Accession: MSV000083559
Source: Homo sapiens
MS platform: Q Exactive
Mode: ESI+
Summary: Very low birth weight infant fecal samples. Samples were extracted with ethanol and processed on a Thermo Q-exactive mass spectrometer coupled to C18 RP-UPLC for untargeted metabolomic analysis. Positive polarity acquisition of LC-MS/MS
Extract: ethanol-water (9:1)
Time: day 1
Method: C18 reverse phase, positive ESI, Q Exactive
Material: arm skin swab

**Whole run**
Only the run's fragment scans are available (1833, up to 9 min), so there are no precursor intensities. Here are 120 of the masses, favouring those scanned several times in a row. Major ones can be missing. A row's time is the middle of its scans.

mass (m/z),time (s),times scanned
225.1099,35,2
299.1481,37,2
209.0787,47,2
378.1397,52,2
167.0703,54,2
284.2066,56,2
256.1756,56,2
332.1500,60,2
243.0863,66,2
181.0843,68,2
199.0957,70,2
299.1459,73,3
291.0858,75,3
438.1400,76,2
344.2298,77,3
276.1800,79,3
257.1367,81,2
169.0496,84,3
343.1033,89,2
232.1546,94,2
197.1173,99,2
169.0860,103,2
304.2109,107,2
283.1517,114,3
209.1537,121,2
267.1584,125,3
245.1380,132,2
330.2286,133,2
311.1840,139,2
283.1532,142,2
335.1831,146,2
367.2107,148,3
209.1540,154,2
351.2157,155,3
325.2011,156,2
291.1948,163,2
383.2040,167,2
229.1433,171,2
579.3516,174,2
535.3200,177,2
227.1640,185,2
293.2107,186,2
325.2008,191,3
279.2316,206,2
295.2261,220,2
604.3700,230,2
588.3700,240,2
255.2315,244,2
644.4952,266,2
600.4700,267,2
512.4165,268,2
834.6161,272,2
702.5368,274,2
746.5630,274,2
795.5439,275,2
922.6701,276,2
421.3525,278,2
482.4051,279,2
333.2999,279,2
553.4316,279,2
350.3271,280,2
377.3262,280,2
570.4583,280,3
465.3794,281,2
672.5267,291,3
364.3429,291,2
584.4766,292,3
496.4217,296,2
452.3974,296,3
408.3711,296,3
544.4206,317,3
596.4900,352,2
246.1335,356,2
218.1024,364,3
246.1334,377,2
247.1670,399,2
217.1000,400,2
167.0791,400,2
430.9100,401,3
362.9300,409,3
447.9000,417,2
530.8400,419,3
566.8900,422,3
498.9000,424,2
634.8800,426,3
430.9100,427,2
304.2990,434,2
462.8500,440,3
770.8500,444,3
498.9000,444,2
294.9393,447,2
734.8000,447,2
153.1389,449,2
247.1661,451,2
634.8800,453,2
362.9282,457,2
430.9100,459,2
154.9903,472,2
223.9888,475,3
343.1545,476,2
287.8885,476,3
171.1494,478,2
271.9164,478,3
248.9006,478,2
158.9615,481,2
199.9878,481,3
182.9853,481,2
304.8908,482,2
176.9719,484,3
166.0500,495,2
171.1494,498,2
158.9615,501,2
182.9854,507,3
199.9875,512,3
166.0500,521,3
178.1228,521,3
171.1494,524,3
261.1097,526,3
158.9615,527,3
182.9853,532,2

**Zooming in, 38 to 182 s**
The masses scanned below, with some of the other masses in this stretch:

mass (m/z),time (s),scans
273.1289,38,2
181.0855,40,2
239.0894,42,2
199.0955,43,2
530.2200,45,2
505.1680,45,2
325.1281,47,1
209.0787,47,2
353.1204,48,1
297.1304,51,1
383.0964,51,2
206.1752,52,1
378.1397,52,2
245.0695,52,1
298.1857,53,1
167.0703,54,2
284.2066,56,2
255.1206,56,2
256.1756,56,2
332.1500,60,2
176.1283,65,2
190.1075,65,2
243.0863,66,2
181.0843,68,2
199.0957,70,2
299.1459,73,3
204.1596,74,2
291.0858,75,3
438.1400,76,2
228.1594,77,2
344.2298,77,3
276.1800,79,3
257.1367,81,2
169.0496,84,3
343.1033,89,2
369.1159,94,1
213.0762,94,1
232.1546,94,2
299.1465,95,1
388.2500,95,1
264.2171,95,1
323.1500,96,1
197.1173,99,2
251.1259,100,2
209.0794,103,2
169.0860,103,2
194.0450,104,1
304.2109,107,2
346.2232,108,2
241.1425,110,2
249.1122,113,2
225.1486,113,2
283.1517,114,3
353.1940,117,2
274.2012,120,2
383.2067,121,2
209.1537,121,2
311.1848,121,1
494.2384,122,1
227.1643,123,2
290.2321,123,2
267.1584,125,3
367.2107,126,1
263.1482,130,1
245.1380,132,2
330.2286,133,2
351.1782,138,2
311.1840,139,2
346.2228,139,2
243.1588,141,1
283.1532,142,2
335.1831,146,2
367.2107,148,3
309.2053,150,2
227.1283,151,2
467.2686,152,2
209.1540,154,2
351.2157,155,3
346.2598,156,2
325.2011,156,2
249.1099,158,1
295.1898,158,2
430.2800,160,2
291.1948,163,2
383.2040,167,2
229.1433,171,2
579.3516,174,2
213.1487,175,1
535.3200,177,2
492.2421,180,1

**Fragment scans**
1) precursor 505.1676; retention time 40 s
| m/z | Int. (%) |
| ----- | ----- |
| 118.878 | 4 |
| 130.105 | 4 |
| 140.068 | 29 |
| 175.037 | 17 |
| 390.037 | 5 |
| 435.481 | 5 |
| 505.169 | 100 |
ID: The ion is C23H30NaO11+. A better scan would help confirm this.

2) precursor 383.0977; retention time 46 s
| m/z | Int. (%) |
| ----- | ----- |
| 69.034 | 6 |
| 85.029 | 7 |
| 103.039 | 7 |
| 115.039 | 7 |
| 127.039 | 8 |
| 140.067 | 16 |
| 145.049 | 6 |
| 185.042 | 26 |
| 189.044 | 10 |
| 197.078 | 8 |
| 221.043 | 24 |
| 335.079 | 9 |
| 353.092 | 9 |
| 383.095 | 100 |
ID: Ion C15H20NaO10+, likely [M+Na]+ of C15H20O10; structure open. (p = 0.74).
Annotated peaks: 69.034 = C4H5O+; 85.029 = C4H5O2+; 103.039 = C4H7O3+; 115.039 = C5H7O3+; 127.039 = C6H7O3+; 145.049 = C6H9O4+; 185.042 = C6H10NaO5+ (C9H10O5 lost); 197.078 = C8H14NaO4+ (C7H6O6 lost); 221.043 = C9H10NaO5+ (C6H10O5 lost); 383.095 = C15H20NaO10+ (precursor)

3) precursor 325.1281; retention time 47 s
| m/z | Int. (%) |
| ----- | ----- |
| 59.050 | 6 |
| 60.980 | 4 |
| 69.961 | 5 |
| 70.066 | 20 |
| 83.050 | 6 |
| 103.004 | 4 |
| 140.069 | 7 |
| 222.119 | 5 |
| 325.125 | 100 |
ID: By mass alone: 103.004 C3H3O4+, 83.050 C5H7O+, 70.066 C4H8N+, 59.050 C3H7O+. Possible markers: 70.066 (proline immonium). No confident formula. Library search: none.

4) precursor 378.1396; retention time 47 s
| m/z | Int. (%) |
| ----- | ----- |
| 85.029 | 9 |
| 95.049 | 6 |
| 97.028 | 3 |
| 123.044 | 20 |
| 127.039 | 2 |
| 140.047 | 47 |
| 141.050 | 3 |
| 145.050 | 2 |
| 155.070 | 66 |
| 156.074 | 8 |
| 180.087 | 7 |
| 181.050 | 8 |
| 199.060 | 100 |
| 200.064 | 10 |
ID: Appears at about the same time as scan 2, and together they fit one molecule, C15H20O10, as [M+Na]+ there and [M+NH4]+ here. Glucosyringic acid, COc1cc(C(=O)O)cc(OC)c1OC1OC(CO)C(O)C(O)C1O or a close isomer (C15H20O10, [M+NH4]+). (p = 0.94). Likely class: Tannins.
Annotated peaks: 85.029 = C4H5O2+; 95.049 = C6H7O+; 123.044 = C7H7O2+; 140.047 = C7H8O3+•; 155.070 = C8H11O3+; 180.087 = C6H14NO5+ (C9H10O5 lost); 181.050 = C9H9O4+ (C6H15NO6 lost); 199.060 = C9H11O5+ (C6H13NO5 lost)
Structure candidates for C15H20O10 [M+NH4]+, most likely first: Glucosyringic acid, COc1cc(C(=O)O)cc(OC)c1OC1OC(CO)C(O)C(O)C1O: 0.40; Benzoic acid + 1O, 2MeO, O-Hex, COc1cc(C(=O)OC2OC(CO)C(O)C(O)C2O)cc(OC)c1O: 0.12; none of these: 0.48

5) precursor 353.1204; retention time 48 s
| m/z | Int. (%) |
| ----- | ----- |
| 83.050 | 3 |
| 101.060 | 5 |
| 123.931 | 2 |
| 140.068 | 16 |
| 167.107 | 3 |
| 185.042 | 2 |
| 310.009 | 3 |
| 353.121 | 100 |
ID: The ion is C15H22NaO8+. A better scan would help confirm this.

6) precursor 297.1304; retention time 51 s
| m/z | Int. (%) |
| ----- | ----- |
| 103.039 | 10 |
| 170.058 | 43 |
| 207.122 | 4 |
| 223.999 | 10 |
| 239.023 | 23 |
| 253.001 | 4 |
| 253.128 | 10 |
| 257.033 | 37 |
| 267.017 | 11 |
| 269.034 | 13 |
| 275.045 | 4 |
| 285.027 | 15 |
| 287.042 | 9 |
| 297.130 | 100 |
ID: By mass alone: 103.039 C4H7O3+. No confident formula. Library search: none.

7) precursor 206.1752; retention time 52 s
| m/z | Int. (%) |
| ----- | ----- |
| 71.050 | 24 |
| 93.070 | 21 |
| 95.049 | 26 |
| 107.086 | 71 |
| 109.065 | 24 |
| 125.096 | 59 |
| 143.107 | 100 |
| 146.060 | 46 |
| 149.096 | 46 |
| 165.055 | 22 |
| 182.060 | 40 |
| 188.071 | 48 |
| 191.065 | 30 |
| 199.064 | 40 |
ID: Ion C10H24NO3+, likely [M+NH4]+ of C10H20O3; structure open. (p = 0.79).
Annotated peaks: 71.050 = C4H7O+; 93.070 = C7H9+; 95.049 = C6H7O+; 107.086 = C8H11+; 109.065 = C7H9O+; 143.107 = C8H15O2+

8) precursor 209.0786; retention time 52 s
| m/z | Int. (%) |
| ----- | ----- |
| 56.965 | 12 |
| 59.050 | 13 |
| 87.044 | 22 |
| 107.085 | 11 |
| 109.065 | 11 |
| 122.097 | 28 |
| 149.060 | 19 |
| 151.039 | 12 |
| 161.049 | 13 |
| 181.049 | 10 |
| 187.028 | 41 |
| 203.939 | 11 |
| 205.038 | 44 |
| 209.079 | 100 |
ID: Tentative composition C9H14NaO4+.

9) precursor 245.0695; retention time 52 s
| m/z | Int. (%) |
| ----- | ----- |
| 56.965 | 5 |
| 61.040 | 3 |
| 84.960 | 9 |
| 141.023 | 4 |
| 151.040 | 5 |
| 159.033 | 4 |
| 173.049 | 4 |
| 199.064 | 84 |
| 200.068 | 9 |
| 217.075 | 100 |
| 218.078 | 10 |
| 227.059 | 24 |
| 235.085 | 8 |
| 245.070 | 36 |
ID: Reads as metal adduct ion. (p = 0.85)

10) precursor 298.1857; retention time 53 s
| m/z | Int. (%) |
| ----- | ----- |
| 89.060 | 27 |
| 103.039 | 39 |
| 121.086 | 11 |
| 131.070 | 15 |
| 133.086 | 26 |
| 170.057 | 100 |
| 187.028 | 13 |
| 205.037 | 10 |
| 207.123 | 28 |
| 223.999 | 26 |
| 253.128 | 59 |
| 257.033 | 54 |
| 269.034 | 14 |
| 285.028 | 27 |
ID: Tentative composition C12H28NO7+. A better scan would help confirm this.

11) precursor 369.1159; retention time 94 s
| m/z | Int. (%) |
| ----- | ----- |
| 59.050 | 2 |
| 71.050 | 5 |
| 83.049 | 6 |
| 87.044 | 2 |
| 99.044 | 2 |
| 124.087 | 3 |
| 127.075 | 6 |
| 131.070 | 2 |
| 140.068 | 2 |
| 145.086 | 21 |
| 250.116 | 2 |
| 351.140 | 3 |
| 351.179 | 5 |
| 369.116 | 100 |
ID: Ion C15H22NaO9+, likely [M+Na]+ of C15H22O9; structure open. (p = 0.82).
Annotated peaks: 59.050 = C3H7O+; 71.050 = C4H7O+; 83.049 = C5H7O+; 87.044 = C4H7O2+; 99.044 = C5H7O2+; 127.075 = C7H11O2+; 131.070 = C6H11O3+; 145.086 = C7H13O3+; 369.116 = C15H22NaO9+ (precursor)

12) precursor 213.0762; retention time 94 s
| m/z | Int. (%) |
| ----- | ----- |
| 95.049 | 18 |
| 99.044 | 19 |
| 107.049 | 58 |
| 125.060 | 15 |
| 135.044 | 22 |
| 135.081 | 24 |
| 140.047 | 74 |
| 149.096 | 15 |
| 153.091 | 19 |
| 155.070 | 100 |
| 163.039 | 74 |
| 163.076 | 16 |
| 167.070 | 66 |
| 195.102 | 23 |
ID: [M+H]+ of C10H12O5; best candidate, uncertain: Danielone, COc1cc(C(=O)CO)cc(OC)c1O. (p = 0.66).
Annotated peaks: 95.049 = C6H7O+ (C4H6O4 lost); 99.044 = C5H7O2+ (C5H6O3 lost); 107.049 = C7H7O+ (C3H6O4 lost); 125.060 = C7H9O2+ (C3H4O3 lost); 135.044 = C8H7O2+ (C2H6O3 lost); 135.081 = C9H11O+ (CH2O4 lost); 140.047 = C7H8O3+•; 155.070 = C8H11O3+ (C2H2O2 lost); 163.039 = C9H7O3+; 167.070 = C9H11O3+ (CH2O2 lost)
Structure candidates for C10H12O5 [M+H]+, most likely first: Danielone, COc1cc(C(=O)CO)cc(OC)c1O: 0.66; none of these: 0.34

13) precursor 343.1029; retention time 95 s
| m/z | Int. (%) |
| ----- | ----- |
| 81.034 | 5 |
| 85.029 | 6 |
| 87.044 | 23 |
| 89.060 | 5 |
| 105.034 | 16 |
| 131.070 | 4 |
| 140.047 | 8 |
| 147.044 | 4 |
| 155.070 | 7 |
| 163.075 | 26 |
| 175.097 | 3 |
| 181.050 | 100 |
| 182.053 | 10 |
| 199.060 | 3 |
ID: [M+H-H2O]+ of C15H20O10; a weak lead is COc1cc(C(=O)OCC2OC(O)C(O)C(O)C2O)cc(OC)c1O or something close to it. (p = 0.55). Likely class: Tannins.
Annotated peaks: 81.034 = C5H5O+; 85.029 = C4H5O2+; 87.044 = C4H7O2+; 89.060 = C4H9O2+; 105.034 = C7H5O+; 131.070 = C6H11O3+; 147.044 = C9H7O2+ (C6H12O7 lost); 155.070 = C8H11O3+ (C7H8O6 lost); 163.075 = C10H11O2+ (C5H8O7 lost); 181.050 = C9H9O4+ (C6H10O5 lost)

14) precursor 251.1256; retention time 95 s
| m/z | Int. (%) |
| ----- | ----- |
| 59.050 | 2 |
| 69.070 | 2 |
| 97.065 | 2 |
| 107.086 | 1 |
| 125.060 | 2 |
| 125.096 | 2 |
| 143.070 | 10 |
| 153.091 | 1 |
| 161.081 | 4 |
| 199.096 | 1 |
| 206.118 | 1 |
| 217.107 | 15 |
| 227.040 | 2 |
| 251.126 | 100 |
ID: Tentative composition C12H20NaO4+. (p = 0.59).
Annotated peaks: 59.050 = C3H7O+ (C9H13NaO3 lost); 69.070 = C5H9+ (C7H11NaO4 lost); 97.065 = C6H9O+ (C6H11NaO3 lost); 107.086 = C8H11+ (C4H9NaO4 lost); 125.060 = C7H9O2+ (C5H11NaO2 lost); 143.070 = C7H11O3+ (C5H9NaO lost); 153.091 = C9H13O2+ (C3H7NaO2 lost); 161.081 = C7H13O4+ (C5H7Na lost); 199.096 = C10H15O4+ (C2H5Na lost); 251.126 = C12H20NaO4+ (precursor)

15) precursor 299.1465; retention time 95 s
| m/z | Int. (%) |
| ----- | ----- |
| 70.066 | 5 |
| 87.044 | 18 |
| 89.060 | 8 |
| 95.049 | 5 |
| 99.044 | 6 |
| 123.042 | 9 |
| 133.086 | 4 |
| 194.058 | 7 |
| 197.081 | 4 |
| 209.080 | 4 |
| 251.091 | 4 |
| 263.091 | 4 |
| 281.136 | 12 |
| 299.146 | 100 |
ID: Neutral losses: H2O to 281.136. By mass alone: 89.060 C4H9O2+, 87.044 C4H7O2+, 70.066 C4H8N+. Possible markers: 89.060 (polyethylene glycol unit), 70.066 (proline immonium). No confident formula. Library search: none.

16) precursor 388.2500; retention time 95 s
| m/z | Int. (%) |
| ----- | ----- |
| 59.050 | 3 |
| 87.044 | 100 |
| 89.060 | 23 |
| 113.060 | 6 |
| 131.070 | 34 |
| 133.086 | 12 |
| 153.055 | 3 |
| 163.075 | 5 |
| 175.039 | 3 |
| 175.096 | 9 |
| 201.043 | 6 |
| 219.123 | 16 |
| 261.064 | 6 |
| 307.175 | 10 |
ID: By mass alone: 89.060 C4H9O2+, 87.044 C4H7O2+. Possible markers: 89.060 (polyethylene glycol unit). Formula candidates: C20H38NO4S+ 0.14. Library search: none.

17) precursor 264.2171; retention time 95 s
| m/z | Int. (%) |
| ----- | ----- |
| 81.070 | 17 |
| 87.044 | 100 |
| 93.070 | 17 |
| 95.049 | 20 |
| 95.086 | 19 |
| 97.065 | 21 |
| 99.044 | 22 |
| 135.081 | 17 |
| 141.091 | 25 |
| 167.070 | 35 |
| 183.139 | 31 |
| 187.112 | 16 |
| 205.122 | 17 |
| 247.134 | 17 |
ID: Tentative composition C13H30NO4+. A better scan would help confirm this. (p = 0.75).
Annotated peaks: 81.070 = C6H9+; 87.044 = C4H7O2+; 93.070 = C7H9+; 95.049 = C6H7O+; 95.086 = C7H11+; 97.065 = C6H9O+; 99.044 = C5H7O2+; 135.081 = C9H11O+; 141.091 = C8H13O2+; 183.139 = C11H19O2+

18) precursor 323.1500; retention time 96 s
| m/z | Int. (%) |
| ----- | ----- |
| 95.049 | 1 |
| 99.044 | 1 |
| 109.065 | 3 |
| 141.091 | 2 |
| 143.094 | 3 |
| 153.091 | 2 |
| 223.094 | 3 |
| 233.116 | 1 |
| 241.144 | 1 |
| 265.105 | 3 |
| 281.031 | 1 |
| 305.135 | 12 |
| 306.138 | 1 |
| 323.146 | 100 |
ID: No confident formula. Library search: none.

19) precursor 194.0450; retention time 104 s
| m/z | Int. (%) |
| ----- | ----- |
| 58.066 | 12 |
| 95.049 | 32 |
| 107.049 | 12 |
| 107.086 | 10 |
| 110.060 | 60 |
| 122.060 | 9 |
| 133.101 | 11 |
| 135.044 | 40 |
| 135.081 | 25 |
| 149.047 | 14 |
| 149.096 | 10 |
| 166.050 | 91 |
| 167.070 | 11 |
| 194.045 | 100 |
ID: Tentative composition C9H8NO4+. (p = 0.86).
Annotated peaks: 95.049 = C6H7O+ (C3HNO3 lost); 107.049 = C7H7O+ (C2HNO3 lost); 110.060 = C6H8NO+ (C3O3 lost); 122.060 = C7H8NO+ (C2O3 lost); 135.044 = C8H7O2+ (CHNO2 lost); 149.047 = C8H7NO2+•; 166.050 = C8H8NO3+ (CO lost); 194.045 = C9H8NO4+ (precursor)
Structure candidates for C9H9NO5 [M+H-H2O]+, most likely first: DIMBOA, COc1ccc2c(c1)OC(O)C(=O)N2O: 0.25; none of these: 0.75

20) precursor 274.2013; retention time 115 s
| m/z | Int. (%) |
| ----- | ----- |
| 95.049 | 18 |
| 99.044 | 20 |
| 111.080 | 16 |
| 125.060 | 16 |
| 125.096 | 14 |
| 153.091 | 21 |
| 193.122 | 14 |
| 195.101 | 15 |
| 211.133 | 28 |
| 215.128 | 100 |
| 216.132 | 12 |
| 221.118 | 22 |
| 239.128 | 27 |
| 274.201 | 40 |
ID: Ion C14H28NO4+, likely [M]+ of C14H28NO4; structure open. (p = 0.82).
Annotated peaks: 95.049 = C6H7O+; 99.044 = C5H7O2+ (C9H21NO2 lost); 111.080 = C7H11O+ (C7H17NO3 lost); 125.060 = C7H9O2+; 193.122 = C12H17O2+; 211.133 = C12H19O3+; 215.128 = C11H19O4+ (C3H9N lost); 274.201 = C14H28NO4+ (precursor)
Structure candidates for C14H28NO4 [M]+, most likely first: 2-(8-carboxyoctanoyloxy)ethyl-trimethylazanium, C[N+](C)(C)CCOC(=O)CCCCCCCC(=O)O (in silico): 0.11; none of these: 0.89

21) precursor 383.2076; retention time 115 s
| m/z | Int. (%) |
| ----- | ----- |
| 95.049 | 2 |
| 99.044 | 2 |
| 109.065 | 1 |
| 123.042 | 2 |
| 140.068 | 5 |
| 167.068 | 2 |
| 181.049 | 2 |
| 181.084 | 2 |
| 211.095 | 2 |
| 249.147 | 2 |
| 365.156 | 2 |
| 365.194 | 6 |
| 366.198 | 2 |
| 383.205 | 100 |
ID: No confident formula. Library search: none.

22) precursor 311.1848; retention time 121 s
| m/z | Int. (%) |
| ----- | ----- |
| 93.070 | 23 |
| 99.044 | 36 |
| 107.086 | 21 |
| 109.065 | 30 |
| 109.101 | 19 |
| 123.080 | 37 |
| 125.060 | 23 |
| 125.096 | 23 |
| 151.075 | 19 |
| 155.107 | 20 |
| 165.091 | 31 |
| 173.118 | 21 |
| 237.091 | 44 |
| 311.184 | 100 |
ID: The ion is C17H27O5+. Another ion of the same compound would help confirm this. (p = 0.95).
Annotated peaks: 93.070 = C7H9+; 99.044 = C5H7O2+; 107.086 = C8H11+; 109.065 = C7H9O+; 109.101 = C8H13+; 125.060 = C7H9O2+ (C10H18O3 lost); 151.075 = C9H11O2+ (C8H16O3 lost); 155.107 = C9H15O2+ (C8H12O3 lost); 165.091 = C10H13O2+ (C7H14O3 lost); 173.118 = C9H17O3+ (C8H10O2 lost); 311.184 = C17H27O5+ (precursor)

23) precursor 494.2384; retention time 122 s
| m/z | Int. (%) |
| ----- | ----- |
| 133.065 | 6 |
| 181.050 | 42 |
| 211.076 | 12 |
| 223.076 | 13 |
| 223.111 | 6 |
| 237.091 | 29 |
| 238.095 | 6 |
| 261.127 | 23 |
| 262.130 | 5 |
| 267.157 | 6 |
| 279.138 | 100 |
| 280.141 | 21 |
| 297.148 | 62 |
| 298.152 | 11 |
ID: Ion C25H36NO9+, likely [M+NH4]+ of C25H32O9; structure open. (p = 0.96).
Annotated peaks: 133.065 = C9H9O+; 181.050 = C9H9O4+; 211.076 = C14H11O2+; 223.076 = C15H11O2+; 223.111 = C16H15O+; 237.091 = C16H13O2+; 261.127 = C19H17O+; 297.148 = C19H21O3+ (C6H15NO6 lost)

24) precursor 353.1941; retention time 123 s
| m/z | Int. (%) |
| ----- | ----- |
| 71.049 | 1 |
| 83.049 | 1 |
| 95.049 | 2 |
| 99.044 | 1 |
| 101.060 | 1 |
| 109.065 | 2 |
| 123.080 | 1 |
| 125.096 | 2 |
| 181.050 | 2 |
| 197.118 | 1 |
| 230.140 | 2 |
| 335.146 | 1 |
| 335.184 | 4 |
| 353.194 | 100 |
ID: Tentative composition C17H30NaO6+. A better scan would help confirm this. (p = 0.74).
Annotated peaks: 71.049 = C4H7O+; 83.049 = C5H7O+; 95.049 = C6H7O+; 99.044 = C5H7O2+; 101.060 = C5H9O2+; 109.065 = C7H9O+; 181.050 = C9H9O4+; 197.118 = C11H17O3+ (C6H13NaO3 lost); 335.184 = C17H28NaO5+ (H2O lost); 353.194 = C17H30NaO6+ (precursor)

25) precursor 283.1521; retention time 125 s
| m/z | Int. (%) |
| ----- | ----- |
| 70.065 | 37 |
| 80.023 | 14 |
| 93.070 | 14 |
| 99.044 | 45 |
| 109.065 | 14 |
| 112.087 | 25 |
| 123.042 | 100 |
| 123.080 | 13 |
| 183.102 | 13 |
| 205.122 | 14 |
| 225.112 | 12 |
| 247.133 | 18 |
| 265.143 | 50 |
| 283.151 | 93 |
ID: Neutral losses: H2O to 265.143. By mass alone: 93.070 C7H9+, 80.023 C3H2N3+, 70.065 C4H8N+. Possible markers: 70.065 (proline immonium). No confident formula. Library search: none.

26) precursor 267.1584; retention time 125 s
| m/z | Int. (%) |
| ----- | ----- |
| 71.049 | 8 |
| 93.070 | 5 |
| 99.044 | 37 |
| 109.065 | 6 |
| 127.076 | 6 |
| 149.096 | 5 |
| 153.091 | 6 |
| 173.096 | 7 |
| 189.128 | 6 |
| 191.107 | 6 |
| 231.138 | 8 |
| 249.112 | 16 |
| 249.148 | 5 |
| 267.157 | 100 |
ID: Neutral losses: H2O to 249.148, 2 H2O to 231.138. By mass alone: 93.070 C7H9+, 71.049 C4H7O+. No confident formula. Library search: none.

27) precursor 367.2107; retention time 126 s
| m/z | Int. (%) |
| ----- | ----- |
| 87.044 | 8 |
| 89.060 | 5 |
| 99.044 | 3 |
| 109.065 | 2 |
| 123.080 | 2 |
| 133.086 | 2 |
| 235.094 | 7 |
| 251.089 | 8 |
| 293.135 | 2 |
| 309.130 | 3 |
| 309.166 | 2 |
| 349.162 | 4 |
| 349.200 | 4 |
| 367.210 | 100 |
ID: Ion C20H31O6+, likely [M+H]+ of C20H30O6; structure open. A better scan would help confirm this. (p = 0.75).
Annotated peaks: 87.044 = C4H7O2+; 89.060 = C4H9O2+; 99.044 = C5H7O2+; 109.065 = C7H9O+; 133.086 = C6H13O3+; 349.200 = C20H29O5+ (H2O lost); 367.210 = C20H31O6+ (precursor)

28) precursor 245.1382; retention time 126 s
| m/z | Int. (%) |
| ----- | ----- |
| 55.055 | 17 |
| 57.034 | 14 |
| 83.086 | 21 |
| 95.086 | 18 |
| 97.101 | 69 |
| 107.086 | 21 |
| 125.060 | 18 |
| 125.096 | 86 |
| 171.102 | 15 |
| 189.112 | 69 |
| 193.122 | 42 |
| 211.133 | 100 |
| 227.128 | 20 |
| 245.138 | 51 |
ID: The ion is C12H21O5+. (p = 1.00).
Annotated peaks: 55.055 = C4H7+ (C8H14O5 lost); 57.034 = C3H5O+ (C9H16O4 lost); 83.086 = C6H11+ (C6H10O5 lost); 95.086 = C7H11+ (C5H10O5 lost); 97.101 = C7H13+ (C5H8O5 lost); 107.086 = C8H11+ (C4H10O5 lost); 125.060 = C7H9O2+ (C5H12O3 lost); 171.102 = C9H15O3+ (C3H6O2 lost); 189.112 = C9H17O4+ (C3H4O lost); 227.128 = C12H19O4+ (H2O lost); 245.138 = C12H21O5+ (precursor)

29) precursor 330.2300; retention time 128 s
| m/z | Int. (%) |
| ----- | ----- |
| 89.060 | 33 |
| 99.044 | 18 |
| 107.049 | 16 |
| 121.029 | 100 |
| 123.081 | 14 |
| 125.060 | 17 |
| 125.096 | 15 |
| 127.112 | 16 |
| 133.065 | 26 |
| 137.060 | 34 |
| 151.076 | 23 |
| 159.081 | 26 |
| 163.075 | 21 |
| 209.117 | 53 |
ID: By mass alone: 89.060 C4H9O2+. Possible markers: 89.060 (polyethylene glycol unit). No confident formula. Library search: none.

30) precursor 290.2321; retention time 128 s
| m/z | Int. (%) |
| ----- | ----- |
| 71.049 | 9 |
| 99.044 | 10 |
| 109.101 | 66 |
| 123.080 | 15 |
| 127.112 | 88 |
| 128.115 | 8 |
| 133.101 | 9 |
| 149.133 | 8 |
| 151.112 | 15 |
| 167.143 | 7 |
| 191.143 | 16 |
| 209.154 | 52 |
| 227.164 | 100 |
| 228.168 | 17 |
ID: Ion C15H32NO4+, likely [M+NH4]+ of C15H28O4; structure open. (p = 0.86).
Annotated peaks: 71.049 = C4H7O+; 99.044 = C5H7O2+; 109.101 = C8H13+; 127.112 = C8H15O+ (C7H17NO3 lost); 133.101 = C10H13+; 149.133 = C11H17+; 151.112 = C10H15O+; 191.143 = C13H19O+; 209.154 = C13H21O2+; 227.164 = C13H23O3+

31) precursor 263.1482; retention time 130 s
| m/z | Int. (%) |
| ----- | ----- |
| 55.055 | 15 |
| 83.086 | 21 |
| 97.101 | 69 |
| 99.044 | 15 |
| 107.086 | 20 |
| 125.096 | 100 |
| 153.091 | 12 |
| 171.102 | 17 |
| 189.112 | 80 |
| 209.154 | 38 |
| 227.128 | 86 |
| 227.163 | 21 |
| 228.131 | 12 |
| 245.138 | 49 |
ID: Tentative: MG 9:1;O2 (C12H22O6, [M+H]+). Compound class: monoacylglycerol.
Annotated peaks: 55.055 = C4H7+; 83.086 = C6H11+ (C6H12O6 lost); 97.101 = C7H13+ (C5H10O6 lost); 107.086 = C8H11+; 153.091 = C9H13O2+; 171.102 = C9H15O3+ (C3H8O3 lost); 189.112 = C9H17O4+ (C3H6O2 lost); 227.128 = C12H19O4+ (2 H2O lost); 245.138 = C12H21O5+ (H2O lost)

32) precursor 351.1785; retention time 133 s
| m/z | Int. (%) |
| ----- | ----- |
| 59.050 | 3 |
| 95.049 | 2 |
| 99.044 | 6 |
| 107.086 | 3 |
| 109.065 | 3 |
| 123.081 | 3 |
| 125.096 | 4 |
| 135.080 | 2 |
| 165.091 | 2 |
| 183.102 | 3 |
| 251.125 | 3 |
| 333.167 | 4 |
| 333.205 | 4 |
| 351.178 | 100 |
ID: Ion C17H28NaO6+, likely [M+Na]+ of C17H28O6; structure open. (p = 0.89).
Annotated peaks: 59.050 = C3H7O+; 95.049 = C6H7O+; 99.044 = C5H7O2+; 107.086 = C8H11+; 109.065 = C7H9O+; 135.080 = C9H11O+; 165.091 = C10H13O2+ (C7H15NaO4 lost); 183.102 = C10H15O3+ (C7H13NaO3 lost); 251.125 = C12H20NaO4+ (C5H8O2 lost); 333.167 = C17H26NaO5+ (H2O lost); 351.178 = C17H28NaO6+ (precursor)

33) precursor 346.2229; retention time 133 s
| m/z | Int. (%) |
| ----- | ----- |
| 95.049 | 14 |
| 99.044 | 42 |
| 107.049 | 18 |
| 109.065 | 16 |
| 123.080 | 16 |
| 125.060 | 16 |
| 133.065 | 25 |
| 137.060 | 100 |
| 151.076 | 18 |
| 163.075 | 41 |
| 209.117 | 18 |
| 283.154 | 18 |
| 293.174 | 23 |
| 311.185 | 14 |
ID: Comes out with scan 32, and together they fit one molecule, C17H28O6, as [M+Na]+ there and [M+NH4]+ here. The ion is then C17H32NO6+.
Annotated peaks: 95.049 = C6H7O+; 99.044 = C5H7O2+; 107.049 = C7H7O+; 109.065 = C7H9O+; 125.060 = C7H9O2+; 133.065 = C9H9O+; 137.060 = C8H9O2+; 151.076 = C9H11O2+; 163.075 = C10H11O2+; 283.154 = C15H23O5+; 293.174 = C17H25O4+ (2 H2O + NH3 lost); 311.185 = C17H27O5+ (H2O + NH3 lost)

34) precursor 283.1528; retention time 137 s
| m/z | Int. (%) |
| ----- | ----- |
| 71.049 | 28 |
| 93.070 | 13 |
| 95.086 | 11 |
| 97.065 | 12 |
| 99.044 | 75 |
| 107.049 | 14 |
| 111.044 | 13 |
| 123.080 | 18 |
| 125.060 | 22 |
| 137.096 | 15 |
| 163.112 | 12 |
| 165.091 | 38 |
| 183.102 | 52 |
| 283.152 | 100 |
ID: Neutral losses: C6H10O4 to 137.096. Formula candidates: C15H23O5+ 0.86. Under C15H23O5+: peaks explained: 183.102 C10H15O3+, 165.091 C10H13O2+, 163.112 C11H15O+, 137.096 C9H13O+, 125.060 C7H9O2+, 111.044 C6H7O2+, 107.049 C7H7O+, 99.044 C5H7O2+, 97.065 C6H9O+, 95.086 C7H11+, 93.070 C7H9+, 71.049 C4H7O+. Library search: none.

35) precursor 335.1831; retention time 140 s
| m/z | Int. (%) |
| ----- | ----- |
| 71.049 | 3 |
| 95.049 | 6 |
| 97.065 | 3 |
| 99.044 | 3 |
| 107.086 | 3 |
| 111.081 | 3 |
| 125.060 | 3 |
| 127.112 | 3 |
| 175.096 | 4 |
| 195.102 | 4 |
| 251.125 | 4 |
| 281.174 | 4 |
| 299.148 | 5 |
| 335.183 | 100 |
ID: Tentative composition C17H28NaO5+. (p = 0.61).
Annotated peaks: 71.049 = C4H7O+; 95.049 = C6H7O+; 97.065 = C6H9O+; 99.044 = C5H7O2+; 107.086 = C8H11+; 111.081 = C7H11O+; 125.060 = C7H9O2+; 127.112 = C8H15O+; 175.096 = C8H15O4+ (C9H13NaO lost); 195.102 = C11H15O3+ (C6H13NaO2 lost); 251.125 = C12H20NaO4+ (C5H8O lost); 335.183 = C17H28NaO5+ (precursor)

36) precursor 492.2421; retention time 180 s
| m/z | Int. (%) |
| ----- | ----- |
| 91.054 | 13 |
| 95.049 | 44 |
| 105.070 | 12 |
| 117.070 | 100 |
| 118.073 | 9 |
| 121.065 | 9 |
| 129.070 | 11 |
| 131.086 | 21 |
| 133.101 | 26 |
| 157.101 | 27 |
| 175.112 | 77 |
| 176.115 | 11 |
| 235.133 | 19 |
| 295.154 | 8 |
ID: Ion C22H38NO11+, likely [M+NH4]+ of C22H34O11; structure open. (p = 0.88).
Annotated peaks: 91.054 = C7H7+; 95.049 = C6H7O+; 105.070 = C8H9+; 117.070 = C9H9+; 121.065 = C8H9O+; 129.070 = C10H9+; 131.086 = C10H11+; 133.101 = C10H13+; 157.101 = C12H13+; 175.112 = C12H15O+; 235.133 = C14H19O3+; 295.154 = C16H23O5+ (C6H15NO6 lost)

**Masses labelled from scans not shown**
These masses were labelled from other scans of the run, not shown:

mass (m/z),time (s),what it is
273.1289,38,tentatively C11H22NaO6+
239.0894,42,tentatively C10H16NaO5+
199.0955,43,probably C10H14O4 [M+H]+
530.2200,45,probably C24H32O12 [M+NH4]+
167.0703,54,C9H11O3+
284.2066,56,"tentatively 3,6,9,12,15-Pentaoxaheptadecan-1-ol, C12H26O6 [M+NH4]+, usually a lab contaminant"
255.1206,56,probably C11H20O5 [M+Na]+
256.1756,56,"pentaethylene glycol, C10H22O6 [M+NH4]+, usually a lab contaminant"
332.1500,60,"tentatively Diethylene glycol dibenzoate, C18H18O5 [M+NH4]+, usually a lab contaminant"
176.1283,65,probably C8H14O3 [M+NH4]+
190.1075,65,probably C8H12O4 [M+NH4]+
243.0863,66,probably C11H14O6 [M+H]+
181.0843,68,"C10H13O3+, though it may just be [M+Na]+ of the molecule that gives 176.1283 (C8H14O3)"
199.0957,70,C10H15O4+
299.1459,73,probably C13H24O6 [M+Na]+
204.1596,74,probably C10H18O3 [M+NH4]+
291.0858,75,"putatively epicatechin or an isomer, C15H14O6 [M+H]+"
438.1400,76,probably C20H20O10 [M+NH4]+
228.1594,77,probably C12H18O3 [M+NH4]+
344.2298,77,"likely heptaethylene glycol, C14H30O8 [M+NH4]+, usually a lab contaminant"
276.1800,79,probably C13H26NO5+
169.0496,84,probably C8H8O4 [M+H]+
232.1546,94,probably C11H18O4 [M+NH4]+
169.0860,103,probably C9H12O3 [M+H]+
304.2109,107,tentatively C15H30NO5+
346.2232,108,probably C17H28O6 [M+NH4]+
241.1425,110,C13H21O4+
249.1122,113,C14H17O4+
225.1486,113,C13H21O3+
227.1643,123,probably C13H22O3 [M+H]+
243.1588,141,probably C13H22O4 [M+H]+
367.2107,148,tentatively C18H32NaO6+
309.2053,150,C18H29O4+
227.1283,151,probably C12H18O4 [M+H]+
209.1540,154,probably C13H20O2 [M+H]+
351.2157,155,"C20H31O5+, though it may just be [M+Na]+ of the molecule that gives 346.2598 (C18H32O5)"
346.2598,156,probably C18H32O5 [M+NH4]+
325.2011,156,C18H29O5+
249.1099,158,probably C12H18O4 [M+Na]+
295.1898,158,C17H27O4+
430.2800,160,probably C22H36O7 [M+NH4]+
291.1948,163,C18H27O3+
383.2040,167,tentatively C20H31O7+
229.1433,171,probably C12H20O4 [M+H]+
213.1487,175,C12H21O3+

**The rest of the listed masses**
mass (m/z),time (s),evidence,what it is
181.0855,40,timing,probably [M+H-H2O]+ of the molecule that gives 199.0955 (C10H14O4)
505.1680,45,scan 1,probably C23H30NaO11+
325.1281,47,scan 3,unknown
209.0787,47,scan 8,tentatively C9H14NaO4+
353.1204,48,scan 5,probably C15H22NaO8+
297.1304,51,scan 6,unknown
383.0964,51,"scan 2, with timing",probably [M+Na]+ of the molecule that gives 378.1397 (Glucosyringic acid or an isomer)
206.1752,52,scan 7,probably C10H20O3 [M+NH4]+
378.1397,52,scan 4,"Glucosyringic acid or an isomer, C15H20O10 [M+NH4]+"
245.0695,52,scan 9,probably a metal adduct ion
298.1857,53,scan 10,tentatively C12H28NO7+
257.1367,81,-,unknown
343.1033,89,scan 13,"tentatively COc1cc(C(=O)OCC2OC(O)C(O)C(O)C2O)cc(OC)c1O or an isomer, C15H20O10 [M+H-H2O]+"
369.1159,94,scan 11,probably C15H22O9 [M+Na]+
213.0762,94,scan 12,"tentatively Danielone, C10H12O5 [M+H]+"
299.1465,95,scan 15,unknown
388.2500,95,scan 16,unknown
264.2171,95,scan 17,tentatively C13H30NO4+
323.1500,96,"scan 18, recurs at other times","unknown (perhaps background, or a peak's tail)"
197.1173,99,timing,probably [M+H-H2O]+ of the molecule that gives 232.1546 (C11H18O4)
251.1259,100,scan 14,tentatively C12H20NaO4+
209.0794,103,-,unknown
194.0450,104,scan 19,tentatively C9H8NO4+
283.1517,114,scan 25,unknown
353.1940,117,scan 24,tentatively C17H30NaO6+
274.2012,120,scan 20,probably C14H28NO4 [M]+
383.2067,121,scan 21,unknown
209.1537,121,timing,probably [M+H-H2O]+ of the molecule that gives 227.1643 (C13H22O3)
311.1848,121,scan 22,probably C17H27O5+
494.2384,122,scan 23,probably C25H32O9 [M+NH4]+
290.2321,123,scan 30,probably C15H28O4 [M+NH4]+
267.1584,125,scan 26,unknown
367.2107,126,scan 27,probably C20H30O6 [M+H]+
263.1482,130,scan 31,"tentatively MG 9:1;O2 or an isomer, C12H22O6 [M+H]+"
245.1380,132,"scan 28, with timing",probably [M+H-H2O]+ of the molecule that gives 263.1482 (tentatively MG 9:1;O2 or an isomer)
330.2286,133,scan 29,unknown
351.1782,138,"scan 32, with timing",probably [M+Na]+ of the molecule that gives 346.2228 (C17H28O6)
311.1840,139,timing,probably [M+H-H2O]+ of the molecule that gives 346.2228 (C17H28O6)
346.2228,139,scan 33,probably C17H28O6 [M+NH4]+
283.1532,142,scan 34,unknown
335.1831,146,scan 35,tentatively C17H28NaO5+
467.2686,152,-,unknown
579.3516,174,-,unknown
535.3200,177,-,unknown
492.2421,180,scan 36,probably C22H34O11 [M+NH4]+

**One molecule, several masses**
- At 43 s, 2 masses probably come from one molecule, C10H14O4: 199.0955 [M+H]+ and 181.0855 [M+H-H2O]+.
- At 52 s, 2 masses probably come from one molecule, Glucosyringic acid or an isomer (C15H20O10): 378.1397 [M+NH4]+ and 383.0964 [M+Na]+.
- At 94 s, 2 masses probably come from one molecule, C11H18O4: 232.1546 [M+NH4]+ and 197.1173 [M+H-H2O]+.
- At 123 s, 2 masses probably come from one molecule, C13H22O3: 227.1643 [M+H]+ and 209.1537 [M+H-H2O]+.
- At 130 s, 2 masses probably come from one molecule, tentatively MG 9:1;O2 or an isomer (C12H22O6): 263.1482 [M+H]+ and 245.1380 [M+H-H2O]+.
- At 139 s, 3 masses probably come from one molecule, C17H28O6: 346.2228 [M+NH4]+, 351.1782 [M+Na]+ and 311.1840 [M+H-H2O]+.